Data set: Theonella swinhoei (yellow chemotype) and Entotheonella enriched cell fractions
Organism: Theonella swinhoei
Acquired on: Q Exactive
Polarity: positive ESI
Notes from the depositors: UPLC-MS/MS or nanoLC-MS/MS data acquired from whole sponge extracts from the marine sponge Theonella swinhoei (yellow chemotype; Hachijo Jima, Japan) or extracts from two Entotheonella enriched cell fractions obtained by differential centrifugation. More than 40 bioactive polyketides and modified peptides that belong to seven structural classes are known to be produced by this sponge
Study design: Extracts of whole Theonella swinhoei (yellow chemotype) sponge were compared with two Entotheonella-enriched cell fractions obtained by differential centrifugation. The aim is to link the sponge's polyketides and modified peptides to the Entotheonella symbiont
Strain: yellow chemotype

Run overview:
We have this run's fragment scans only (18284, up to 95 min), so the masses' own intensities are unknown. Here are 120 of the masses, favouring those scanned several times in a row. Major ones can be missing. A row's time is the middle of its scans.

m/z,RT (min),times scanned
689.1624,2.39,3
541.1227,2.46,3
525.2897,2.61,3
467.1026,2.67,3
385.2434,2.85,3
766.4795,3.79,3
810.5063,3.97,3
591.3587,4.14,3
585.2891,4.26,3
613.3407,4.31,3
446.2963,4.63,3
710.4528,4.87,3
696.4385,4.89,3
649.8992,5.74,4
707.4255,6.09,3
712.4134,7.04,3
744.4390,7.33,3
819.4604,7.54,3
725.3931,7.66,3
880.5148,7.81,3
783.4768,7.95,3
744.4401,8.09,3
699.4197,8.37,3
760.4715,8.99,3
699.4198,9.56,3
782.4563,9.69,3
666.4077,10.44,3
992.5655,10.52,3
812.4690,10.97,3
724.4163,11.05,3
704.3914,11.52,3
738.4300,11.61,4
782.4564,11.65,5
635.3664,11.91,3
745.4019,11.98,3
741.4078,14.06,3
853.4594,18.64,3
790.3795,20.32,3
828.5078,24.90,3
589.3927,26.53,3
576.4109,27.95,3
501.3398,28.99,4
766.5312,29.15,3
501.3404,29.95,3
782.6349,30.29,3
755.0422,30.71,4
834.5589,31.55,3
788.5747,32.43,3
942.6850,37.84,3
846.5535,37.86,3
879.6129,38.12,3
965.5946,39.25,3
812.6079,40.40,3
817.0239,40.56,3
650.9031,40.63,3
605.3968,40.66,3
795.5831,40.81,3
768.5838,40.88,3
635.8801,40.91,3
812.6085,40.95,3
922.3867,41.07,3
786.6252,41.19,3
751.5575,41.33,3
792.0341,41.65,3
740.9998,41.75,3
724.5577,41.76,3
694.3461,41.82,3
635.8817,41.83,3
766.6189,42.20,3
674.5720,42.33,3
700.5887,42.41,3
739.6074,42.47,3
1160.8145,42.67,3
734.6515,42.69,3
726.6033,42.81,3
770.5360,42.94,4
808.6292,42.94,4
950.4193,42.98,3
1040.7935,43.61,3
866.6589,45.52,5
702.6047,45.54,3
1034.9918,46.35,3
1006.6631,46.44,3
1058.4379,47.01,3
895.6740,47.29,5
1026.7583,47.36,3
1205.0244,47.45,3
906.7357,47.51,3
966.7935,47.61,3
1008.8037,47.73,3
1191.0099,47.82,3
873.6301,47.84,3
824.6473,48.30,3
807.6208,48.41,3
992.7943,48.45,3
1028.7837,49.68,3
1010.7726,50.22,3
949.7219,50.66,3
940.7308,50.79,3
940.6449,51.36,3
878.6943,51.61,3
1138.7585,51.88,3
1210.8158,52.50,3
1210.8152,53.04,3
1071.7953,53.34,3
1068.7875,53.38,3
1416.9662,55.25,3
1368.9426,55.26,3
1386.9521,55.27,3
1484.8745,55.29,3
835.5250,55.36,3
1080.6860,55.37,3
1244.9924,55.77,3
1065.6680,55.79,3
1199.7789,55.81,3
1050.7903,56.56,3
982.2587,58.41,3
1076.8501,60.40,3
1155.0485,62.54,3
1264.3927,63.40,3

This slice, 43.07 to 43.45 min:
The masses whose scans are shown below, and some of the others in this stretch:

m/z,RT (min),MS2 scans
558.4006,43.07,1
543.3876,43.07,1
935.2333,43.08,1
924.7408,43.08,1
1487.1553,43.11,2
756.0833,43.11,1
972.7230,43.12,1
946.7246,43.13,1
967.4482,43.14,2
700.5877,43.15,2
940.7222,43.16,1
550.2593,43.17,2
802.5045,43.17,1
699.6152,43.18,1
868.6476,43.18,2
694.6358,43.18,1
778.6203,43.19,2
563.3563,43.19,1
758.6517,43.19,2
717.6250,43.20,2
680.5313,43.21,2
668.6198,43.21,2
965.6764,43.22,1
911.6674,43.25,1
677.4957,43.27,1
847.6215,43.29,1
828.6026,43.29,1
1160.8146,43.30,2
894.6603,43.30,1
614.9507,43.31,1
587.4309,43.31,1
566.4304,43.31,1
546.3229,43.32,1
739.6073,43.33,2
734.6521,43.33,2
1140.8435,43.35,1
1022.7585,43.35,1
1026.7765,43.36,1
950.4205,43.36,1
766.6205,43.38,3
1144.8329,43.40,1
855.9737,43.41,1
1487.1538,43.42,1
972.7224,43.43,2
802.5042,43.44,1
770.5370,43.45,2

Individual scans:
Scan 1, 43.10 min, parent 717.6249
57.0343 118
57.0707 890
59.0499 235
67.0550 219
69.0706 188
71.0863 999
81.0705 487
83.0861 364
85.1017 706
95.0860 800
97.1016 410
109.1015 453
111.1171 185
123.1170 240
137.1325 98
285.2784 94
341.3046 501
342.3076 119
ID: Composition C42H85O8+; not identified further. Confidence 0.90. Likely class: Glycerolipids. Another ion of the same compound would help confirm this.
Peaks: m/z 57.0343 C3H5O+; m/z 57.0707 C4H9+; m/z 59.0499 C3H7O+; m/z 67.0550 C5H7+; m/z 69.0706 C5H9+; m/z 71.0863 C5H11+; m/z 81.0705 C6H9+; m/z 83.0861 C6H11+; m/z 85.1017 C6H13+; m/z 95.0860 C7H11+; m/z 97.1016 C7H13+; m/z 109.1015 C8H13+; m/z 111.1171 C8H15+; m/z 123.1170 C9H15+; m/z 137.1325 C10H17+; m/z 285.2784 C18H37O2+; m/z 341.3046 C21H41O3+

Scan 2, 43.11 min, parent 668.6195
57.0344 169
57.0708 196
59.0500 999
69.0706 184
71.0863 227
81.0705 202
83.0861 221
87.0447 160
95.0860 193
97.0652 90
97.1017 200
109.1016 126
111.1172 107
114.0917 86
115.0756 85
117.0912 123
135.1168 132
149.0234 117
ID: Best ion formula, uncertain: C41H82NO5+.
Peaks: m/z 57.0344 C3H5O+; m/z 57.0708 C4H9+; m/z 59.0500 C3H7O+; m/z 69.0706 C5H9+; m/z 71.0863 C5H11+; m/z 81.0705 C6H9+; m/z 83.0861 C6H11+; m/z 87.0447 C4H7O2+; m/z 95.0860 C7H11+; m/z 97.0652 C6H9O+; m/z 97.1017 C7H13+; m/z 109.1016 C8H13+; m/z 111.1172 C8H15+; m/z 115.0756 C6H11O2+; m/z 117.0912 C6H13O2+; m/z 135.1168 C10H15+

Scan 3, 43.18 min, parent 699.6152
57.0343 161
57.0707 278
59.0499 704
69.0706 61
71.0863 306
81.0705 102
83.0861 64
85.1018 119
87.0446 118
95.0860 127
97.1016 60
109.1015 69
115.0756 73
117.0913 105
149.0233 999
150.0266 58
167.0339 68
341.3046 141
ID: Best ion formula, uncertain: C42H83O7+. Confidence 0.72.
Peaks: m/z 57.0343 C3H5O+; m/z 57.0707 C4H9+; m/z 59.0499 C3H7O+; m/z 69.0706 C5H9+; m/z 71.0863 C5H11+; m/z 81.0705 C6H9+; m/z 83.0861 C6H11+; m/z 85.1018 C6H13+; m/z 87.0446 C4H7O2+; m/z 95.0860 C7H11+; m/z 97.1016 C7H13+; m/z 109.1015 C8H13+; m/z 115.0756 C6H11O2+; m/z 117.0913 C6H13O2+; m/z 167.0339 C8H7O4+; m/z 341.3046 C21H41O3+

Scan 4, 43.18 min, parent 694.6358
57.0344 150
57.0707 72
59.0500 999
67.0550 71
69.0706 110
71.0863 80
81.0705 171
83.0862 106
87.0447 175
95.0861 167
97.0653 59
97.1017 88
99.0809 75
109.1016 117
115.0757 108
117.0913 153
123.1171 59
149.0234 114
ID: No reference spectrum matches. Ranked ion formulas (unconfirmed): C43H84NO5+ 0.59. The first would be C43H80O5 as [M+NH4]+. If C43H84NO5+: peaks explained: 123.1171 C9H15+, 117.0913 C6H13O2+, 115.0757 C6H11O2+, 109.1016 C8H13+, 99.0809 C6H11O+, 97.1017 C7H13+, 97.0653 C6H9O+, 95.0861 C7H11+, 87.0447 C4H7O2+, 83.0862 C6H11+, 81.0705 C6H9+, 71.0863 C5H11+, 69.0706 C5H9+, 67.0550 C5H7+, 59.0500 C3H7O+, 57.0707 C4H9+, 57.0344 C3H5O+.

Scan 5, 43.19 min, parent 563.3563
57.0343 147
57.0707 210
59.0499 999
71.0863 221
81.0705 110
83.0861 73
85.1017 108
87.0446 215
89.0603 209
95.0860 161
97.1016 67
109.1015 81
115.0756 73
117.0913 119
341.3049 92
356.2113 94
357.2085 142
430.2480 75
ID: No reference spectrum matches. Ranked ion formulas (unconfirmed): C32H51O8+ 0.21. Small ions: 97.1016 C7H13+, 89.0603 C4H9O2+, 87.0446 C4H7O2+, 85.1017 C6H13+, 83.0861 C6H11+, 71.0863 C5H11+, 59.0499 C3H7O+, 57.0707 C4H9+, 57.0343 C3H5O+.

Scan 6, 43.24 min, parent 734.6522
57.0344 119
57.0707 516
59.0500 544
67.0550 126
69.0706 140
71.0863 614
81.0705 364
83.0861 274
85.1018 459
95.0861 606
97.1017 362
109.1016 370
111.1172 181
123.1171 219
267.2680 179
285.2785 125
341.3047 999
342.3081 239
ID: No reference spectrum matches. Ranked ion formulas (unconfirmed): C42H88NO8+ 0.18. Small ions: 111.1172 C8H15+, 97.1017 C7H13+, 85.1018 C6H13+, 83.0861 C6H11+, 81.0705 C6H9+, 71.0863 C5H11+, 69.0706 C5H9+, 67.0550 C5H7+, 59.0500 C3H7O+, 57.0707 C4H9+, 57.0344 C3H5O+.

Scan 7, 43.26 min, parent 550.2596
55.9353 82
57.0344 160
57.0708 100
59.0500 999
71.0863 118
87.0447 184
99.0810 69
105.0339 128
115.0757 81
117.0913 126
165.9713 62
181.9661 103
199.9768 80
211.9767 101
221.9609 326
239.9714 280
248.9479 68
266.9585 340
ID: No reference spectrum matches. No formula scored well. Small ions: 87.0447 C4H7O2+, 71.0863 C5H11+, 59.0500 C3H7O+, 57.0708 C4H9+, 57.0344 C3H5O+.

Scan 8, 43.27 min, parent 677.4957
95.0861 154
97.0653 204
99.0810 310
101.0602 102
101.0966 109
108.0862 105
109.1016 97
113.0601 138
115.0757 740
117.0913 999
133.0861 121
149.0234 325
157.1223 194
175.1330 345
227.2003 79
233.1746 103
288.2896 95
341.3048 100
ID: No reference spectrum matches. Ranked ion formulas (unconfirmed): C40H69O8+ 0.15; C47H65O3+ 0.09.

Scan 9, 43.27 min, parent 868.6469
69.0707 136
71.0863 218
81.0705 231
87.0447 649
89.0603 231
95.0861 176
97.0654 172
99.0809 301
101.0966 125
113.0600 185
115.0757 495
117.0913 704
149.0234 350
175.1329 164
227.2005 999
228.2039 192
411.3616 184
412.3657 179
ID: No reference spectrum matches. No formula scored well. Small ions: 89.0603 C4H9O2+, 87.0447 C4H7O2+, 81.0705 C6H9+, 71.0863 C5H11+, 69.0707 C5H9+.

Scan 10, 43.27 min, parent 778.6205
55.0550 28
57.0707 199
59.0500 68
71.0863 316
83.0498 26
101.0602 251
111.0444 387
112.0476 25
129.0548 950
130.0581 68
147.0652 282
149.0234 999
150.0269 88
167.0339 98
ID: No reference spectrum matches. No formula scored well. Small ions: 71.0863 C5H11+, 59.0500 C3H7O+, 57.0707 C4H9+.

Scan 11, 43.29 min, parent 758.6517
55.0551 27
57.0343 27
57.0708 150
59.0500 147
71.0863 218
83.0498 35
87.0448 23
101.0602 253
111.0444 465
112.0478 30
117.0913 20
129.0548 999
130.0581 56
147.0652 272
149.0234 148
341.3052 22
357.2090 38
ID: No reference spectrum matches. Ranked ion formulas (unconfirmed): C44H88NO8+ 0.53. The first would be C44H87NO8 as [M+H]+. If C44H88NO8+: fragments: 147.0652 C6H11O4+, 129.0548 C6H9O3+, 111.0444 C6H7O2+, 101.0602 C5H9O2+, 71.0863 C5H11+, 59.0500 C3H7O+, 57.0708 C4H9+.

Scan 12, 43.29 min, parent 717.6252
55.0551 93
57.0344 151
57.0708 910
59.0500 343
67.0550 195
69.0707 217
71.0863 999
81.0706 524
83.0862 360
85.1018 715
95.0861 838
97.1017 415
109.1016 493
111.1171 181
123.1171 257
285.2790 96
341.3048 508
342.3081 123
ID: Best ion formula, uncertain: C42H85O8+. Another ion of the same compound would help confirm this. Confidence 0.87.
Peaks: m/z 55.0551 C4H7+; m/z 57.0344 C3H5O+; m/z 57.0708 C4H9+; m/z 59.0500 C3H7O+; m/z 67.0550 C5H7+; m/z 69.0707 C5H9+; m/z 71.0863 C5H11+; m/z 81.0706 C6H9+; m/z 83.0862 C6H11+; m/z 85.1018 C6H13+; m/z 95.0861 C7H11+; m/z 97.1017 C7H13+; m/z 109.1016 C8H13+; m/z 111.1171 C8H15+; m/z 123.1171 C9H15+; m/z 285.2790 C18H37O2+; m/z 341.3048 C21H41O3+

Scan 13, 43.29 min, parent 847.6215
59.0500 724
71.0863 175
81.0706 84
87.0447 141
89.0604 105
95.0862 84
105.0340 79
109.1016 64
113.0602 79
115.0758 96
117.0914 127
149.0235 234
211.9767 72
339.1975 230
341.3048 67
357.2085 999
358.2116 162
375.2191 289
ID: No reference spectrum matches. No formula scored well. Small ions: 95.0862 C7H11+, 89.0604 C4H9O2+, 87.0447 C4H7O2+, 81.0706 C6H9+, 71.0863 C5H11+, 59.0500 C3H7O+.

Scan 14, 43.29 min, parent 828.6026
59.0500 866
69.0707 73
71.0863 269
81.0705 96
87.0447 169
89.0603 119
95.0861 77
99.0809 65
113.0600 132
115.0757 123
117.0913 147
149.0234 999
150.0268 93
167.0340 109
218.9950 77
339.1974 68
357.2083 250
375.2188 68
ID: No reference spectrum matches. No formula scored well. Small ions: 89.0603 C4H9O2+, 87.0447 C4H7O2+, 81.0705 C6H9+, 71.0863 C5H11+, 69.0707 C5H9+, 59.0500 C3H7O+.

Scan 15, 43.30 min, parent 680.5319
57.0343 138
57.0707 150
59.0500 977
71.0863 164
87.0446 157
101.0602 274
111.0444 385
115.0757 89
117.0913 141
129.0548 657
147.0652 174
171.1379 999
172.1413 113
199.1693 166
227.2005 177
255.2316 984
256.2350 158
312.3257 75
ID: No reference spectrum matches. Ranked ion formulas (unconfirmed): C36H74NO10+ 0.12. Small ions: 87.0446 C4H7O2+, 71.0863 C5H11+, 59.0500 C3H7O+, 57.0707 C4H9+, 57.0343 C3H5O+.

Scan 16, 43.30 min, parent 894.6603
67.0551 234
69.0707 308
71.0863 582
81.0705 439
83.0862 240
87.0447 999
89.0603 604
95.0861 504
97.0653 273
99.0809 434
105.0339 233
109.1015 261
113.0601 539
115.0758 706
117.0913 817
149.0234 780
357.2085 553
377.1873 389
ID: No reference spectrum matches. No formula scored well. Small ions: 89.0603 C4H9O2+, 87.0447 C4H7O2+, 83.0862 C6H11+, 81.0705 C6H9+, 71.0863 C5H11+, 69.0707 C5H9+, 67.0551 C5H7+.

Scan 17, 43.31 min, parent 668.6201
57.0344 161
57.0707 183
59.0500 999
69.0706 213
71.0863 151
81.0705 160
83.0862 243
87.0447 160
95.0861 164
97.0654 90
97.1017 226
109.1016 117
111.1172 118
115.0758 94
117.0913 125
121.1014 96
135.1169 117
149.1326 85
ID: Best ion formula, uncertain: C41H82NO5+.
Peaks: m/z 57.0344 C3H5O+; m/z 57.0707 C4H9+; m/z 59.0500 C3H7O+; m/z 69.0706 C5H9+; m/z 71.0863 C5H11+; m/z 81.0705 C6H9+; m/z 83.0862 C6H11+; m/z 87.0447 C4H7O2+; m/z 95.0861 C7H11+; m/z 97.0654 C6H9O+; m/z 97.1017 C7H13+; m/z 109.1016 C8H13+; m/z 111.1172 C8H15+; m/z 115.0758 C6H11O2+; m/z 117.0913 C6H13O2+; m/z 121.1014 C9H13+; m/z 135.1169 C10H15+; m/z 149.1326 C11H17+

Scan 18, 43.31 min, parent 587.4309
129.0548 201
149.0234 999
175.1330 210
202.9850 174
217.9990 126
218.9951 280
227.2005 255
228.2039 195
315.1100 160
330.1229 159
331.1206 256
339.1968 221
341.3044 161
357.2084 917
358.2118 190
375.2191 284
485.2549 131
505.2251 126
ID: Best ion formula, uncertain: C36H59O6+. Confidence 0.56.
Peaks: m/z 129.0548 C6H9O3+; m/z 175.1330 C9H19O3+; m/z 227.2005 C14H27O2+; m/z 341.3044 C21H41O3+; m/z 357.2084 C22H29O4+; m/z 375.2191 C22H31O5+

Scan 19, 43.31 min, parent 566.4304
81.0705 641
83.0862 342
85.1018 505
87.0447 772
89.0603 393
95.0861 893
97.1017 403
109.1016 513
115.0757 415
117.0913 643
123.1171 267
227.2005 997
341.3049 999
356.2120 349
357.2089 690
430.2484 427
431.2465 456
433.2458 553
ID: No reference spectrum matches. No formula scored well. Small ions: 97.1017 C7H13+, 89.0603 C4H9O2+, 87.0447 C4H7O2+, 85.1018 C6H13+, 83.0862 C6H11+, 81.0705 C6H9+.

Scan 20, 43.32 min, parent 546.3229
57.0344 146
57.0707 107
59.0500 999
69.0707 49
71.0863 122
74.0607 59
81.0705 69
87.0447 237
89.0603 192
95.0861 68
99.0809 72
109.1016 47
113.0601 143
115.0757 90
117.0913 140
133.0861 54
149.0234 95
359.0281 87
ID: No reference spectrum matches. Ranked ion formulas (unconfirmed): C34H44NO5+ 0.09. Small ions: 89.0603 C4H9O2+, 87.0447 C4H7O2+, 81.0705 C6H9+, 74.0607 C3H8NO+, 71.0863 C5H11+, 59.0500 C3H7O+, 57.0707 C4H9+, 57.0344 C3H5O+.

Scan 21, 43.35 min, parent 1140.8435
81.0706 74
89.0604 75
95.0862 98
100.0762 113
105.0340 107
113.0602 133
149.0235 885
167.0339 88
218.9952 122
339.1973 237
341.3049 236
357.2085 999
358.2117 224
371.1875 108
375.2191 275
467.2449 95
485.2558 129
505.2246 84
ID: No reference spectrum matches. No formula scored well. Small ions: 89.0604 C4H9O2+, 81.0706 C6H9+.

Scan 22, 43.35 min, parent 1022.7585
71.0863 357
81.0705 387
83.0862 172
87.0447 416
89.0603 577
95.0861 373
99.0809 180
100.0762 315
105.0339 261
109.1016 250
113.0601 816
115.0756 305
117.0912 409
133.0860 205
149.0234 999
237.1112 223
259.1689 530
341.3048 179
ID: Best ion formula, uncertain: C51H108NO18+. This spectrum alone may not be enough to confirm it. Confidence 0.53.
Peaks: m/z 71.0863 C5H11+; m/z 81.0705 C6H9+; m/z 83.0862 C6H11+; m/z 87.0447 C4H7O2+; m/z 89.0603 C4H9O2+; m/z 95.0861 C7H11+; m/z 99.0809 C6H11O+; m/z 105.0339 C7H5O+; m/z 109.1016 C8H13+; m/z 113.0601 C6H9O2+; m/z 115.0756 C6H11O2+; m/z 117.0912 C6H13O2+; m/z 237.1112 C13H17O4+; m/z 259.1689 C17H23O2+; m/z 341.3048 C21H41O3+

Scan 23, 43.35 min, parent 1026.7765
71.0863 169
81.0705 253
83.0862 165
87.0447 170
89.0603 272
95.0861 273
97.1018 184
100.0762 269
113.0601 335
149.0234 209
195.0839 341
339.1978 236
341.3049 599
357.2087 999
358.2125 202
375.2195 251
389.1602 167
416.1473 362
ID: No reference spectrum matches. No formula scored well. Small ions: 97.1018 C7H13+, 89.0603 C4H9O2+, 87.0447 C4H7O2+, 83.0862 C6H11+, 81.0705 C6H9+, 71.0863 C5H11+.

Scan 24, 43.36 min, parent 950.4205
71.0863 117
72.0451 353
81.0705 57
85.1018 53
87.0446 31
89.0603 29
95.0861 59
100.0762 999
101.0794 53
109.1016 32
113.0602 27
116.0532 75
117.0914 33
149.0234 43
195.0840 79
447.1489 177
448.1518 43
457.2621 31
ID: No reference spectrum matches. No formula scored well. Small ions: 85.1018 C6H13+, 81.0705 C6H9+, 72.0451 C3H6NO+, 71.0863 C5H11+.

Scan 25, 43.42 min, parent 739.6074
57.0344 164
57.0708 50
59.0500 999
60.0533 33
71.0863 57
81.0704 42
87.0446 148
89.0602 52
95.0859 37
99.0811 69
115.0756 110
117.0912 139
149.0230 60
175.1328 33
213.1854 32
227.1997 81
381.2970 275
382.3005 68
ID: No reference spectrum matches. No formula scored well. Small ions: 89.0602 C4H9O2+, 87.0446 C4H7O2+, 71.0863 C5H11+, 59.0500 C3H7O+, 57.0708 C4H9+, 57.0344 C3H5O+.

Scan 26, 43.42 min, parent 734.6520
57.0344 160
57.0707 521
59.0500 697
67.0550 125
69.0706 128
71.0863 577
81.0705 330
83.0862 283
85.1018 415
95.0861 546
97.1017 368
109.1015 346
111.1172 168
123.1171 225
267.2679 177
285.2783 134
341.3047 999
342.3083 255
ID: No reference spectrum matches. Ranked ion formulas (unconfirmed): C42H88NO8+ 0.18. Small ions: 111.1172 C8H15+, 97.1017 C7H13+, 85.1018 C6H13+, 83.0862 C6H11+, 81.0705 C6H9+, 71.0863 C5H11+, 69.0706 C5H9+, 67.0550 C5H7+, 59.0500 C3H7O+, 57.0707 C4H9+, 57.0344 C3H5O+.

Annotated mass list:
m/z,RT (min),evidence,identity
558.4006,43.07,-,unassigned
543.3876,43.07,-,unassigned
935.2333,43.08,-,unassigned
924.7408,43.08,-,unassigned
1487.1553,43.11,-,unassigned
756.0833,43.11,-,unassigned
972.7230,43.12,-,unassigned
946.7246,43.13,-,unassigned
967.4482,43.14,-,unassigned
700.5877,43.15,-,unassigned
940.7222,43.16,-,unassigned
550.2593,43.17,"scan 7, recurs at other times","unassigned (perhaps background, or a peak's tail)"
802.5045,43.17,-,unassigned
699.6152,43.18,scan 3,tentatively C42H83O7+
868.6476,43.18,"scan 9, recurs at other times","unassigned (perhaps background, or a peak's tail)"
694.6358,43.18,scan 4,unassigned
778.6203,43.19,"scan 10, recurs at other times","unassigned (perhaps background, or a peak's tail)"
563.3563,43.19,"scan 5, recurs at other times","unassigned (perhaps background, or a peak's tail)"
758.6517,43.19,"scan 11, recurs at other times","unassigned (perhaps background, or a peak's tail)"
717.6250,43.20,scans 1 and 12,probably C42H85O8+
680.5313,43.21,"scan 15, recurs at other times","unassigned (perhaps background, or a peak's tail)"
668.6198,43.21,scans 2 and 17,tentatively C41H82NO5+
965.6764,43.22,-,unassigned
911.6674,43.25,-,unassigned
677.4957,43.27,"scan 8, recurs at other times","unassigned (perhaps background, or a peak's tail)"
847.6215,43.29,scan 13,unassigned
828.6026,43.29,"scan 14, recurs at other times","unassigned (perhaps background, or a peak's tail)"
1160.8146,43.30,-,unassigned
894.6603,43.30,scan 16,unassigned
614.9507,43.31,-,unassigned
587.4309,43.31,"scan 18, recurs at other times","tentatively C36H59O6+ (perhaps background, or a peak's tail)"
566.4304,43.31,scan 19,unassigned
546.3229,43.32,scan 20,unassigned
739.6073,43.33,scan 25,unassigned
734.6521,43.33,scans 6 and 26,unassigned
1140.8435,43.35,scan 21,unassigned
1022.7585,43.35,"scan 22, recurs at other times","tentatively C51H108NO18+ (perhaps background, or a peak's tail)"
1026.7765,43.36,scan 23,unassigned
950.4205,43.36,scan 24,unassigned
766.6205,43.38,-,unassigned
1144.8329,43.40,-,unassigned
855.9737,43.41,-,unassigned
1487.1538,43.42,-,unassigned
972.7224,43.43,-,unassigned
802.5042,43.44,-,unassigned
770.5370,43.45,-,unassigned